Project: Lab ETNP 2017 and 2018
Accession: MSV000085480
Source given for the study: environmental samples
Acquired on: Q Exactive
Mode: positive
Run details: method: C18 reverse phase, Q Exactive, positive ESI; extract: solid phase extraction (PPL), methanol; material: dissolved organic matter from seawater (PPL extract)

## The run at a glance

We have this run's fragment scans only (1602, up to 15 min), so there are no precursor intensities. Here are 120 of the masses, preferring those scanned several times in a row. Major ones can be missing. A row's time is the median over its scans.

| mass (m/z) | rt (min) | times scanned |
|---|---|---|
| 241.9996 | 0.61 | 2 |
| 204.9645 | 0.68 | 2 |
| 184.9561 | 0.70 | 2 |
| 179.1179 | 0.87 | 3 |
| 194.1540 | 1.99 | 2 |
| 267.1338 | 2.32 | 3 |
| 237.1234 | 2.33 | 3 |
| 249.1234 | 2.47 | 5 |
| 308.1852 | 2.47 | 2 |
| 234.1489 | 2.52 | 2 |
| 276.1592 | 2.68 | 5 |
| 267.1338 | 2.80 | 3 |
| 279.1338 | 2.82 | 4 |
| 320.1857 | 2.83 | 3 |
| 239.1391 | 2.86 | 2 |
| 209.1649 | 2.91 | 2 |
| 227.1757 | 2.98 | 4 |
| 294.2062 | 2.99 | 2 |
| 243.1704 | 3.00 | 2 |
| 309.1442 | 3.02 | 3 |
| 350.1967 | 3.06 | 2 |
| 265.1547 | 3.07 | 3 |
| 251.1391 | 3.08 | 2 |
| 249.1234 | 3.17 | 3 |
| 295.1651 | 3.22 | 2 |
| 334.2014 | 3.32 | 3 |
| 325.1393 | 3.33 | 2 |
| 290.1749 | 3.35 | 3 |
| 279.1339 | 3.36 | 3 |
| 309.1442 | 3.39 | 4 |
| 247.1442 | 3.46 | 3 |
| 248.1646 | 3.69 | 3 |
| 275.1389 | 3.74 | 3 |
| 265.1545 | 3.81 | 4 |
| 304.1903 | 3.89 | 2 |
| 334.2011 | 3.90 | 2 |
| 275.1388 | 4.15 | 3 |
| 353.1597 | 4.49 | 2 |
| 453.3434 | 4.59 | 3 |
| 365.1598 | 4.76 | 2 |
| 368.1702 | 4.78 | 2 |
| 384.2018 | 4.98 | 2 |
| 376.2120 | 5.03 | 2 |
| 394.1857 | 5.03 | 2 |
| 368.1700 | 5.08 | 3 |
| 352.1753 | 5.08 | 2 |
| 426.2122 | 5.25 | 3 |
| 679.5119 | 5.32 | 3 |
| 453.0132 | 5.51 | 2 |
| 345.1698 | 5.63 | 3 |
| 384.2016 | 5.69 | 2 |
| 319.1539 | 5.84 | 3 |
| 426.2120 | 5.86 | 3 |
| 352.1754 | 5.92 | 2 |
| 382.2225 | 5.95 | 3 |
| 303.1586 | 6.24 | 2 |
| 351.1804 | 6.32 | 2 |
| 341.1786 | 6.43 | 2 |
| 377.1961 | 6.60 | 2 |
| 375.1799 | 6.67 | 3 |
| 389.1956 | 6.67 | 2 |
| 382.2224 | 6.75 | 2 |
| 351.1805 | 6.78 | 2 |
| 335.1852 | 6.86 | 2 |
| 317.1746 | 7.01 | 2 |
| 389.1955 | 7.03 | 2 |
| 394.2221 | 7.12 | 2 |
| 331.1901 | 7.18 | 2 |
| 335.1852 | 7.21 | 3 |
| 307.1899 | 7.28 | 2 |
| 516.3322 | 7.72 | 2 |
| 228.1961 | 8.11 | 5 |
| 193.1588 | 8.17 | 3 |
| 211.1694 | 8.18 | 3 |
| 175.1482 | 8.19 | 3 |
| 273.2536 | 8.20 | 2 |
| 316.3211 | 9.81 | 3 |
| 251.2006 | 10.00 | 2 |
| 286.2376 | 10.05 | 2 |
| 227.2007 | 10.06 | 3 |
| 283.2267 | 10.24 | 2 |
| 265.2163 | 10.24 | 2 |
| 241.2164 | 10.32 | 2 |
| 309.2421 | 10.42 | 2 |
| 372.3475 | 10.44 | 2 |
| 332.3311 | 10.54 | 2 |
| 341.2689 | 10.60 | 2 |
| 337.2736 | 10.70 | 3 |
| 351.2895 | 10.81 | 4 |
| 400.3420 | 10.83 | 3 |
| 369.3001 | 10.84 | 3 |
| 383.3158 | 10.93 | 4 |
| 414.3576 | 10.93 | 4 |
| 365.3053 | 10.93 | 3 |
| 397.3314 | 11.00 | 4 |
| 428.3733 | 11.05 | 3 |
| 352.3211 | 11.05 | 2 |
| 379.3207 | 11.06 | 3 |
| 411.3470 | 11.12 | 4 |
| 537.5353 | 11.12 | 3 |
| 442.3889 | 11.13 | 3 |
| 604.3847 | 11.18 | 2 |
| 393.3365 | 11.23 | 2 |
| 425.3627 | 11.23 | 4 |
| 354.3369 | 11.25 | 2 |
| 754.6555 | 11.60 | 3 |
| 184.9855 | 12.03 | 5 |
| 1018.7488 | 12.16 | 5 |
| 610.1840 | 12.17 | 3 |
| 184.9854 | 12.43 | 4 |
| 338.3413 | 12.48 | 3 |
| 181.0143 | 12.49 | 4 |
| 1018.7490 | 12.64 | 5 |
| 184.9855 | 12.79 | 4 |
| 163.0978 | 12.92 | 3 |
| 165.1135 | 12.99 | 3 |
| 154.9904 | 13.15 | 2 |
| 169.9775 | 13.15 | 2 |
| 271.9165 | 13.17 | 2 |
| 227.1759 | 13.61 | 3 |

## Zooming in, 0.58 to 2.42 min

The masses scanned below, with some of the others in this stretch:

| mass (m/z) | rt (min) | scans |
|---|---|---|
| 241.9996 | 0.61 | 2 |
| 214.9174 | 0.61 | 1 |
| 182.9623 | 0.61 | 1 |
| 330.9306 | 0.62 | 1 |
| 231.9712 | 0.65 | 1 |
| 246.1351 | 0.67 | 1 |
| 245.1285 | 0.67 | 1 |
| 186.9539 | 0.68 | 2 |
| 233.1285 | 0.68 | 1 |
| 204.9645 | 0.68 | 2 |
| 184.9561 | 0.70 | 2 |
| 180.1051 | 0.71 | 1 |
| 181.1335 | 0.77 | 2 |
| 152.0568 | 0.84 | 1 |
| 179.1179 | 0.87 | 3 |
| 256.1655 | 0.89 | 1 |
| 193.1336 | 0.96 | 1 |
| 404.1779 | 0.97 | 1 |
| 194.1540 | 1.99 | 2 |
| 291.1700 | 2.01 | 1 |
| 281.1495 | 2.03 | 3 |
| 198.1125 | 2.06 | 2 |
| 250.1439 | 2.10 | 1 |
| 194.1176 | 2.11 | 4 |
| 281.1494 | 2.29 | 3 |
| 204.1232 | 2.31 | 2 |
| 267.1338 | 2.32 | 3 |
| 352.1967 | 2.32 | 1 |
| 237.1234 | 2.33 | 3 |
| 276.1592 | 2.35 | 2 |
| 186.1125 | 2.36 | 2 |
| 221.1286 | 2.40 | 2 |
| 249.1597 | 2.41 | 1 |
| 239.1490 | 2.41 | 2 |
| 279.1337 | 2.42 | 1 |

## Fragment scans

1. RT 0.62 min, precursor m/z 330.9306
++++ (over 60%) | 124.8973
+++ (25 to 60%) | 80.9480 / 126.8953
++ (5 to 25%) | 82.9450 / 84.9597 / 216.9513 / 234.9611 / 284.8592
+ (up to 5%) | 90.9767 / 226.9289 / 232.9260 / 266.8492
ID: Likely inorganic or metal-containing ion. Estimated probability 0.65.

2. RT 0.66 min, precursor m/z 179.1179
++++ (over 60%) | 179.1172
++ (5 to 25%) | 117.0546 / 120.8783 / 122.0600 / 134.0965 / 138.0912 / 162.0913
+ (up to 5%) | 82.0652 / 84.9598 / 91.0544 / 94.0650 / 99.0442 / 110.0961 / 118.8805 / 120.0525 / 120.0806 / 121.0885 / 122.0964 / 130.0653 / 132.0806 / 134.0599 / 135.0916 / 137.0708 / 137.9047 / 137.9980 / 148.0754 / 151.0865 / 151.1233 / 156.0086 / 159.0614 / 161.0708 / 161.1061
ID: Best ion formula, uncertain: C10H15N2O+. Estimated probability 0.88.
Peak formulas, by exact mass: m/z 94.0650 C6H8N+ (loss of C4H7NO); m/z 120.0806 C8H10N+ (loss of C2H5NO); m/z 122.0600 C7H8NO+ (loss of C3H7N); m/z 122.0964 C8H12N+ (loss of C2H3NO); m/z 130.0653 C9H8N+; m/z 132.0806 C9H10N+ (loss of CH5NO); m/z 134.0599 C8H8NO+ (loss of C2H7N); m/z 134.0965 C9H12N+ (loss of CH3NO); m/z 135.0916 C8H11N2+ (loss of C2H4O); m/z 137.0708 C7H9N2O+ (loss of C3H6); m/z 138.0912 C8H12NO+ (loss of C2H3N); m/z 148.0754 C9H10NO+ (loss of CH5N); m/z 151.0865 C8H11N2O+ (loss of C2H4); m/z 162.0913 C10H12NO+ (loss of NH3); m/z 179.1172 precursor

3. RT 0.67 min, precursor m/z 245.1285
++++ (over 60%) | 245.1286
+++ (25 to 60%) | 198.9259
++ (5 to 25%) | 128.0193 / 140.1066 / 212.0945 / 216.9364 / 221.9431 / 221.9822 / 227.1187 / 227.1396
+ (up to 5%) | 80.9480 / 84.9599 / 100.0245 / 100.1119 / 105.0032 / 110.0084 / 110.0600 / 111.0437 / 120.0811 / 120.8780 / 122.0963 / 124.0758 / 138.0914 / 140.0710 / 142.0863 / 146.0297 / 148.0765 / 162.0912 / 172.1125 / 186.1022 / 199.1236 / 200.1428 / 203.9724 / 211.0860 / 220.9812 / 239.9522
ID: Best ion formula, uncertain: C14H17N2O2+.

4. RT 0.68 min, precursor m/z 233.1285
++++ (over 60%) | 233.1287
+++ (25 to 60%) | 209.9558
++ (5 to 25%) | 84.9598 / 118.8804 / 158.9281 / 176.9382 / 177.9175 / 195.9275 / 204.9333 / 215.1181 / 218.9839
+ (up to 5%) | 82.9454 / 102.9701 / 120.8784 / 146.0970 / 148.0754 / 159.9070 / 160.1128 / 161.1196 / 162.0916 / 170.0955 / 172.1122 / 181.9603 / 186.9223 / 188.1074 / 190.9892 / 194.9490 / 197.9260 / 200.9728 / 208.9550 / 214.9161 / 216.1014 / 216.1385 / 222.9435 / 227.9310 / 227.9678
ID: Best ion formula, uncertain: C13H17N2O2+.

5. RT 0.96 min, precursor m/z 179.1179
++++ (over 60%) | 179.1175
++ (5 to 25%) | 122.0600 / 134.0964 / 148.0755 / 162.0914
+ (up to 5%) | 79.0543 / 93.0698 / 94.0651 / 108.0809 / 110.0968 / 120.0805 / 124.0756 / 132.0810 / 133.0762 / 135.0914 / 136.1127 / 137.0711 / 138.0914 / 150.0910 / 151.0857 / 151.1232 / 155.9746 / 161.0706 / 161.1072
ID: The ion is C10H15N2O+. Estimated probability 1.00.
Peak formulas, by exact mass: m/z 79.0543 C6H7+ (loss of C4H8N2O); m/z 93.0698 C7H9+ (loss of C3H6N2O); m/z 94.0651 C6H8N+ (loss of C4H7NO); m/z 110.0968 C7H12N+ (loss of C3H3NO); m/z 120.0805 C8H10N+ (loss of C2H5NO); m/z 122.0600 C7H8NO+ (loss of C3H7N); m/z 124.0756 C7H10NO+ (loss of C3H5N); m/z 132.0810 C9H10N+ (loss of CH5NO); m/z 133.0762 C8H9N2+ (loss of C2H6O); m/z 134.0964 C9H12N+ (loss of CH3NO); m/z 135.0914 C8H11N2+ (loss of C2H4O); m/z 136.1127 C9H14N+ (loss of HNCO); m/z 137.0711 C7H9N2O+ (loss of C3H6); m/z 138.0914 C8H12NO+ (loss of C2H3N); m/z 148.0755 C9H10NO+ (loss of CH5N); m/z 150.0910 C9H12NO+ (loss of CH3N); m/z 151.0857 C8H11N2O+ (loss of C2H4); m/z 151.1232 C9H15N2+ (loss of CO); m/z 161.1072 C10H13N2+ (loss of H2O); m/z 162.0914 C10H12NO+ (loss of NH3); m/z 179.1175 precursor

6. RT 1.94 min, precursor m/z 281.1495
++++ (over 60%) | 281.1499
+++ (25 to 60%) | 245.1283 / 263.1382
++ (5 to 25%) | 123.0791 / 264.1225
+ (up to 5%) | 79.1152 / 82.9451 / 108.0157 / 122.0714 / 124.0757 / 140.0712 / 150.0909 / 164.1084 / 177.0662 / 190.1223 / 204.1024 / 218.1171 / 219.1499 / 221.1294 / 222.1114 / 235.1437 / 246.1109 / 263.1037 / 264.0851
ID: The ion is C14H21N2O4+. Estimated probability 1.00.
Peak formulas, by exact mass: m/z 177.0662 C9H9N2O2+ (loss of C5H12O2); m/z 221.1294 C12H17N2O2+ (loss of C2H4O2); m/z 245.1283 C14H17N2O2+ (loss of 2 H2O); m/z 263.1382 C14H19N2O3+ (loss of H2O); m/z 264.1225 C14H18NO4+ (loss of NH3); m/z 281.1499 precursor

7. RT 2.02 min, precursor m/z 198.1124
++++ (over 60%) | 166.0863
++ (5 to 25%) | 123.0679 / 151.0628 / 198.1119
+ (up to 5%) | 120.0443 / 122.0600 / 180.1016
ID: Likely formula C10H15NO3 ([M+H]+, ion C10H16NO3+). Estimated probability 0.98.
Peak formulas, by exact mass: m/z 151.0628 C8H9NO2+•; m/z 166.0863 C9H12NO2+ (loss of CH4O); m/z 198.1119 precursor

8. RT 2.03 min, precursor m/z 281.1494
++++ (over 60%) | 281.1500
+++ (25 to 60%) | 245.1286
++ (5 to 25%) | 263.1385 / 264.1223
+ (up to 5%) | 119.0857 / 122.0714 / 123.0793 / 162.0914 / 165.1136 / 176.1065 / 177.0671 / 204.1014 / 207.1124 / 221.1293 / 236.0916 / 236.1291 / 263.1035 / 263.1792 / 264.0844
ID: The ion is C14H21N2O4+. Estimated probability 0.99.
Structure candidates for C14H20N2O4 [M+H]+, most likely first: NCCCC(NC(Cc1ccccc1)C(=O)O)C(=O)O 0.16; 2,5-bis(propylamino)terephthalic acid, CCCNc1cc(C(=O)O)c(NCCC)cc1C(=O)O 0.09; other 0.75
Peak formulas, by exact mass: m/z 207.1124 C11H15N2O2+ (loss of C3H6O2); m/z 245.1286 C14H17N2O2+ (loss of 2 H2O); m/z 263.1385 C14H19N2O3+ (loss of H2O); m/z 264.1223 C14H18NO4+ (loss of NH3); m/z 281.1500 precursor

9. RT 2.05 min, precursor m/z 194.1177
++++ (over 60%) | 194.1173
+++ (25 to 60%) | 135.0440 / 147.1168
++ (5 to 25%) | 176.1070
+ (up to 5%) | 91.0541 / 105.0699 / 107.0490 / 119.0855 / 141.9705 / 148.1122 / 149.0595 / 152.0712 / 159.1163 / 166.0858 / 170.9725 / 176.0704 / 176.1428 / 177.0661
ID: Likely formula C11H15NO2 ([M+H]+, ion C11H16NO2+). Estimated probability 0.85.
Structure candidates for C11H15NO2 [M+H]+, most likely first: 2-phenyl-2-(propylamino)acetic acid, CCCNC(C(=O)O)c1ccccc1 0.14; 2-phenyl-2-(trimethylazaniumyl)acetate, C[N+](C)(C)C(C(=O)[O-])c1ccccc1 0.07; other 0.79
Peak formulas, by exact mass: m/z 105.0699 C8H9+ (loss of C3H7NO2); m/z 135.0440 C8H7O2+ (loss of C3H9N); m/z 148.1122 C10H14N+ (loss of CH2O2); m/z 176.1070 C11H14NO+ (loss of H2O); m/z 194.1173 precursor

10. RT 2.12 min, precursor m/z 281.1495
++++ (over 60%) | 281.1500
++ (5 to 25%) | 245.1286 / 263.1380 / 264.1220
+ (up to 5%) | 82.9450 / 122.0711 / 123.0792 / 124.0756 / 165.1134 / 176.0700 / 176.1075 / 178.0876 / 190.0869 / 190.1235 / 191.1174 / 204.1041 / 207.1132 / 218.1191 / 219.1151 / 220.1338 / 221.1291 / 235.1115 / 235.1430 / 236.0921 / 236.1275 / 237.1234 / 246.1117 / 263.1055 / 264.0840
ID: The ion is C14H21N2O4+. Estimated probability 0.99.
Structure candidates for C14H20N2O4 [M+H]+, most likely first: NCCCC(NC(Cc1ccccc1)C(=O)O)C(=O)O 0.16; 2,5-bis(propylamino)terephthalic acid, CCCNc1cc(C(=O)O)c(NCCC)cc1C(=O)O 0.09; other 0.75
Peak formulas, by exact mass: m/z 207.1132 C11H15N2O2+ (loss of C3H6O2); m/z 236.0921 C12H14NO4+ (loss of C2H7N); m/z 245.1286 C14H17N2O2+ (loss of 2 H2O); m/z 246.1117 C14H16NO3+ (loss of H2O + NH3); m/z 264.1220 C14H18NO4+ (loss of NH3); m/z 281.1500 precursor

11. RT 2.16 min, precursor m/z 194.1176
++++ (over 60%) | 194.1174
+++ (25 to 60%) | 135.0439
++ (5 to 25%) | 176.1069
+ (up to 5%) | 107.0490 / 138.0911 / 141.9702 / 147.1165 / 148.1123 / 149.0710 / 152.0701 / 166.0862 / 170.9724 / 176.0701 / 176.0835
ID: Likely formula C11H15NO2 ([M+H]+, ion C11H16NO2+). Estimated probability 0.86.
Structure candidates for C11H15NO2 [M+H]+, most likely first: 2-phenyl-2-(propylamino)acetic acid, CCCNC(C(=O)O)c1ccccc1 0.14; 2-phenyl-2-(trimethylazaniumyl)acetate, C[N+](C)(C)C(C(=O)[O-])c1ccccc1 0.07; other 0.79
Peak formulas, by exact mass: m/z 107.0490 C7H7O+ (loss of C4H9NO); m/z 135.0439 C8H7O2+ (loss of C3H9N); m/z 166.0862 C9H12NO2+ (loss of C2H4); m/z 176.1069 C11H14NO+ (loss of H2O); m/z 194.1174 precursor

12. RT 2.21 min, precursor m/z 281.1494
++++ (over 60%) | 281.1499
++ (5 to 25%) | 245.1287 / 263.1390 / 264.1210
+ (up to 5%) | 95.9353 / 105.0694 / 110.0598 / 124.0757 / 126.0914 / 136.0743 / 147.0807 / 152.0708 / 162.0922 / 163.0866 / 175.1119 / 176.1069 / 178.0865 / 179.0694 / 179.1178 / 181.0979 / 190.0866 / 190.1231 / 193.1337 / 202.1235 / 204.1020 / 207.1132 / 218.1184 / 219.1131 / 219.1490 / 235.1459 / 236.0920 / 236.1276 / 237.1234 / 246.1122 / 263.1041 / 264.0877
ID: The ion is C14H21N2O4+. Estimated probability 0.91.
Peak formulas, by exact mass: m/z 105.0694 C8H9+ (loss of C6H12N2O4); m/z 110.0598 C6H8NO+ (loss of C8H13NO3); m/z 124.0757 C7H10NO+ (loss of C7H11NO3); m/z 147.0807 C10H11O+ (loss of C4H10N2O3); m/z 162.0922 C10H12NO+ (loss of C4H9NO3); m/z 163.0866 C9H11N2O+ (loss of C5H10O3); m/z 175.1119 C12H15O+ (loss of C2H6N2O3); m/z 176.1069 C11H14NO+ (loss of C3H7NO3); m/z 178.0865 C10H12NO2+ (loss of C4H9NO2); m/z 179.1178 C10H15N2O+ (loss of C4H6O3); m/z 181.0979 C9H13N2O2+ (loss of C5H8O2); m/z 190.0866 C11H12NO2+ (loss of C3H9NO2); m/z 193.1337 C11H17N2O+ (loss of C3H4O3); m/z 202.1235 C13H16NO+ (loss of CH5NO3); m/z 204.1020 C12H14NO2+ (loss of C2H7NO2); m/z 207.1132 C11H15N2O2+ (loss of C3H6O2); m/z 218.1184 C13H16NO2+ (loss of CH5NO2); m/z 219.1131 C12H15N2O2+ (loss of C2H6O2); m/z 219.1490 C13H19N2O+ (loss of CH2O3); m/z 236.0920 C12H14NO4+ (loss of C2H7N); m/z 236.1276 C13H18NO3+ (loss of CH3NO); m/z 237.1234 C12H17N2O3+ (loss of C2H4O); m/z 245.1287 C14H17N2O2+ (loss of 2 H2O); m/z 246.1122 C14H16NO3+ (loss of H2O + NH3); m/z 263.1390 C14H19N2O3+ (loss of H2O); m/z 281.1499 precursor

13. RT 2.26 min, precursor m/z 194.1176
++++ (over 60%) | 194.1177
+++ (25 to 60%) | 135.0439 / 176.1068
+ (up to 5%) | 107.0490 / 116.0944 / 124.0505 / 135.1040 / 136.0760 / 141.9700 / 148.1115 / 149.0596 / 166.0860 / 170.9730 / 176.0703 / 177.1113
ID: Likely formula C11H15NO2 ([M+H]+, ion C11H16NO2+). Estimated probability 0.84.
Structure candidates for C11H15NO2 [M+H]+, most likely first: 2-phenyl-2-(propylamino)acetic acid, CCCNC(C(=O)O)c1ccccc1 0.14; 2-phenyl-2-(trimethylazaniumyl)acetate, C[N+](C)(C)C(C(=O)[O-])c1ccccc1 0.07; other 0.79
Peak formulas, by exact mass: m/z 107.0490 C7H7O+ (loss of C4H9NO); m/z 135.0439 C8H7O2+ (loss of C3H9N); m/z 148.1115 C10H14N+ (loss of CH2O2); m/z 176.1068 C11H14NO+ (loss of H2O); m/z 194.1177 precursor

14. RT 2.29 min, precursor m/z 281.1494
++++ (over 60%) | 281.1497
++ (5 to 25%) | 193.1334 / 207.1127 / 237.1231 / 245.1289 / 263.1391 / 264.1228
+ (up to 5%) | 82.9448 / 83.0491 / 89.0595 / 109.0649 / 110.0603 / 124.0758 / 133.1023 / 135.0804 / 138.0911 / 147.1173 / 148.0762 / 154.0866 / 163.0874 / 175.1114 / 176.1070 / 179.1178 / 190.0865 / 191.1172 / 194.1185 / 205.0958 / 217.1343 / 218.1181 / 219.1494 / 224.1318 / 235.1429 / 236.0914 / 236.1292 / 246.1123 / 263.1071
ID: The ion is C14H21N2O4+. Estimated probability 0.91.
Peak formulas, by exact mass: m/z 109.0649 C7H9O+ (loss of C7H12N2O3); m/z 110.0603 C6H8NO+ (loss of C8H13NO3); m/z 124.0758 C7H10NO+ (loss of C7H11NO3); m/z 175.1114 C12H15O+ (loss of C2H6N2O3); m/z 176.1070 C11H14NO+ (loss of C3H7NO3); m/z 179.1178 C10H15N2O+ (loss of C4H6O3); m/z 190.0865 C11H12NO2+ (loss of C3H9NO2); m/z 193.1334 C11H17N2O+ (loss of C3H4O3); m/z 207.1127 C11H15N2O2+ (loss of C3H6O2); m/z 217.1343 C13H17N2O+ (loss of CH2O2 + H2O); m/z 218.1181 C13H16NO2+ (loss of CH5NO2); m/z 219.1494 C13H19N2O+ (loss of CH2O3); m/z 237.1231 C12H17N2O3+ (loss of C2H4O); m/z 245.1289 C14H17N2O2+ (loss of 2 H2O); m/z 263.1391 C14H19N2O3+ (loss of H2O); m/z 264.1228 C14H18NO4+ (loss of NH3); m/z 281.1497 precursor

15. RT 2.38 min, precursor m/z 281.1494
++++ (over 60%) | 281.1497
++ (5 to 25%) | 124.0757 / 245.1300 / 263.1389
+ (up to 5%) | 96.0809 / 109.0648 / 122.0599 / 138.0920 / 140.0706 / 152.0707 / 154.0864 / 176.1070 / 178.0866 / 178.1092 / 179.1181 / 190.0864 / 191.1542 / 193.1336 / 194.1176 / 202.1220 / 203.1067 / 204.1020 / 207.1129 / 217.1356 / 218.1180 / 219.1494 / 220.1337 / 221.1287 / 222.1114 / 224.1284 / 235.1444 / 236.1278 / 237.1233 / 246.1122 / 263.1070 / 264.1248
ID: The ion is C14H21N2O4+. Estimated probability 0.96.
Peak formulas, by exact mass: m/z 96.0809 C6H10N+ (loss of C8H11NO4); m/z 109.0648 C7H9O+ (loss of C7H12N2O3); m/z 124.0757 C7H10NO+ (loss of C7H11NO3); m/z 140.0706 C7H10NO2+ (loss of C7H11NO2); m/z 154.0864 C8H12NO2+ (loss of C6H9NO2); m/z 176.1070 C11H14NO+ (loss of C3H7NO3); m/z 179.1181 C10H15N2O+ (loss of C4H6O3); m/z 193.1336 C11H17N2O+ (loss of C3H4O3); m/z 194.1176 C11H16NO2+ (loss of C3H5NO2); m/z 207.1129 C11H15N2O2+ (loss of C3H6O2); m/z 218.1180 C13H16NO2+ (loss of CH5NO2); m/z 219.1494 C13H19N2O+ (loss of CH2O3); m/z 220.1337 C13H18NO2+ (loss of CH3NO2); m/z 224.1284 C12H18NO3+ (loss of C2H3NO); m/z 235.1444 C13H19N2O2+ (loss of CH2O2); m/z 237.1233 C12H17N2O3+ (loss of C2H4O); m/z 246.1122 C14H16NO3+ (loss of H2O + NH3); m/z 263.1389 C14H19N2O3+ (loss of H2O); m/z 281.1497 precursor

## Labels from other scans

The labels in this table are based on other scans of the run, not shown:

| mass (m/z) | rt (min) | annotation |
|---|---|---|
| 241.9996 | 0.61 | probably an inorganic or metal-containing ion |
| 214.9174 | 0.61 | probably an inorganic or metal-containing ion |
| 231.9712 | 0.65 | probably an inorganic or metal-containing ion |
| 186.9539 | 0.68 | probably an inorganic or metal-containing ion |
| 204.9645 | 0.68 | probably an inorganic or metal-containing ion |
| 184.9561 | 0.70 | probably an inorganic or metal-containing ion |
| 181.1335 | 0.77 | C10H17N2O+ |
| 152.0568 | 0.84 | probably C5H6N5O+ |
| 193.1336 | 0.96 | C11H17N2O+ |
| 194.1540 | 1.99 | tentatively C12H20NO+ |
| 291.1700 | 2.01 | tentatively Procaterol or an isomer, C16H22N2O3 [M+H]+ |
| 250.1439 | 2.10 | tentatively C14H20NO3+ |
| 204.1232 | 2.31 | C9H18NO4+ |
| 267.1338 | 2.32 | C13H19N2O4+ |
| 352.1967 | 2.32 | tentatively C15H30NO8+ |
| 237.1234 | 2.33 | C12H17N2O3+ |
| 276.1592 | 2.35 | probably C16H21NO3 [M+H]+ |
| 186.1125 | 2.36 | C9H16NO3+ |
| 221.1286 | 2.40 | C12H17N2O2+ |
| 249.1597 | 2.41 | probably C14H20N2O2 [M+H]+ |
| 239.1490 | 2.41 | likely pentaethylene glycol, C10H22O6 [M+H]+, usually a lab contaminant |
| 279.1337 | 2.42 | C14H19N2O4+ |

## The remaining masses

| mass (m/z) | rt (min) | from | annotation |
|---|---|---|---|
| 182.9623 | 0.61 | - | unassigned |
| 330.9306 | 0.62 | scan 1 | probably an inorganic or metal-containing ion |
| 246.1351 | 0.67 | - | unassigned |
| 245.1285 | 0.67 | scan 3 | tentatively C14H17N2O2+ |
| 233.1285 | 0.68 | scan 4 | tentatively C13H17N2O2+ |
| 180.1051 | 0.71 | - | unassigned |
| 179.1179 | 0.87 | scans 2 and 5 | tentatively C10H15N2O+ |
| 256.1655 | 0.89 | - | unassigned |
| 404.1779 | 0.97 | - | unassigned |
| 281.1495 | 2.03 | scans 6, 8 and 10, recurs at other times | C14H21N2O4+ (perhaps background, or a peak's tail) |
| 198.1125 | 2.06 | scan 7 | probably C10H15NO3 [M+H]+ |
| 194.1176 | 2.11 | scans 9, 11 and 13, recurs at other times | probably C11H15NO2 [M+H]+ (perhaps background, or a peak's tail) |
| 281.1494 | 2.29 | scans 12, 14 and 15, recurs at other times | C14H21N2O4+ (perhaps background, or a peak's tail) |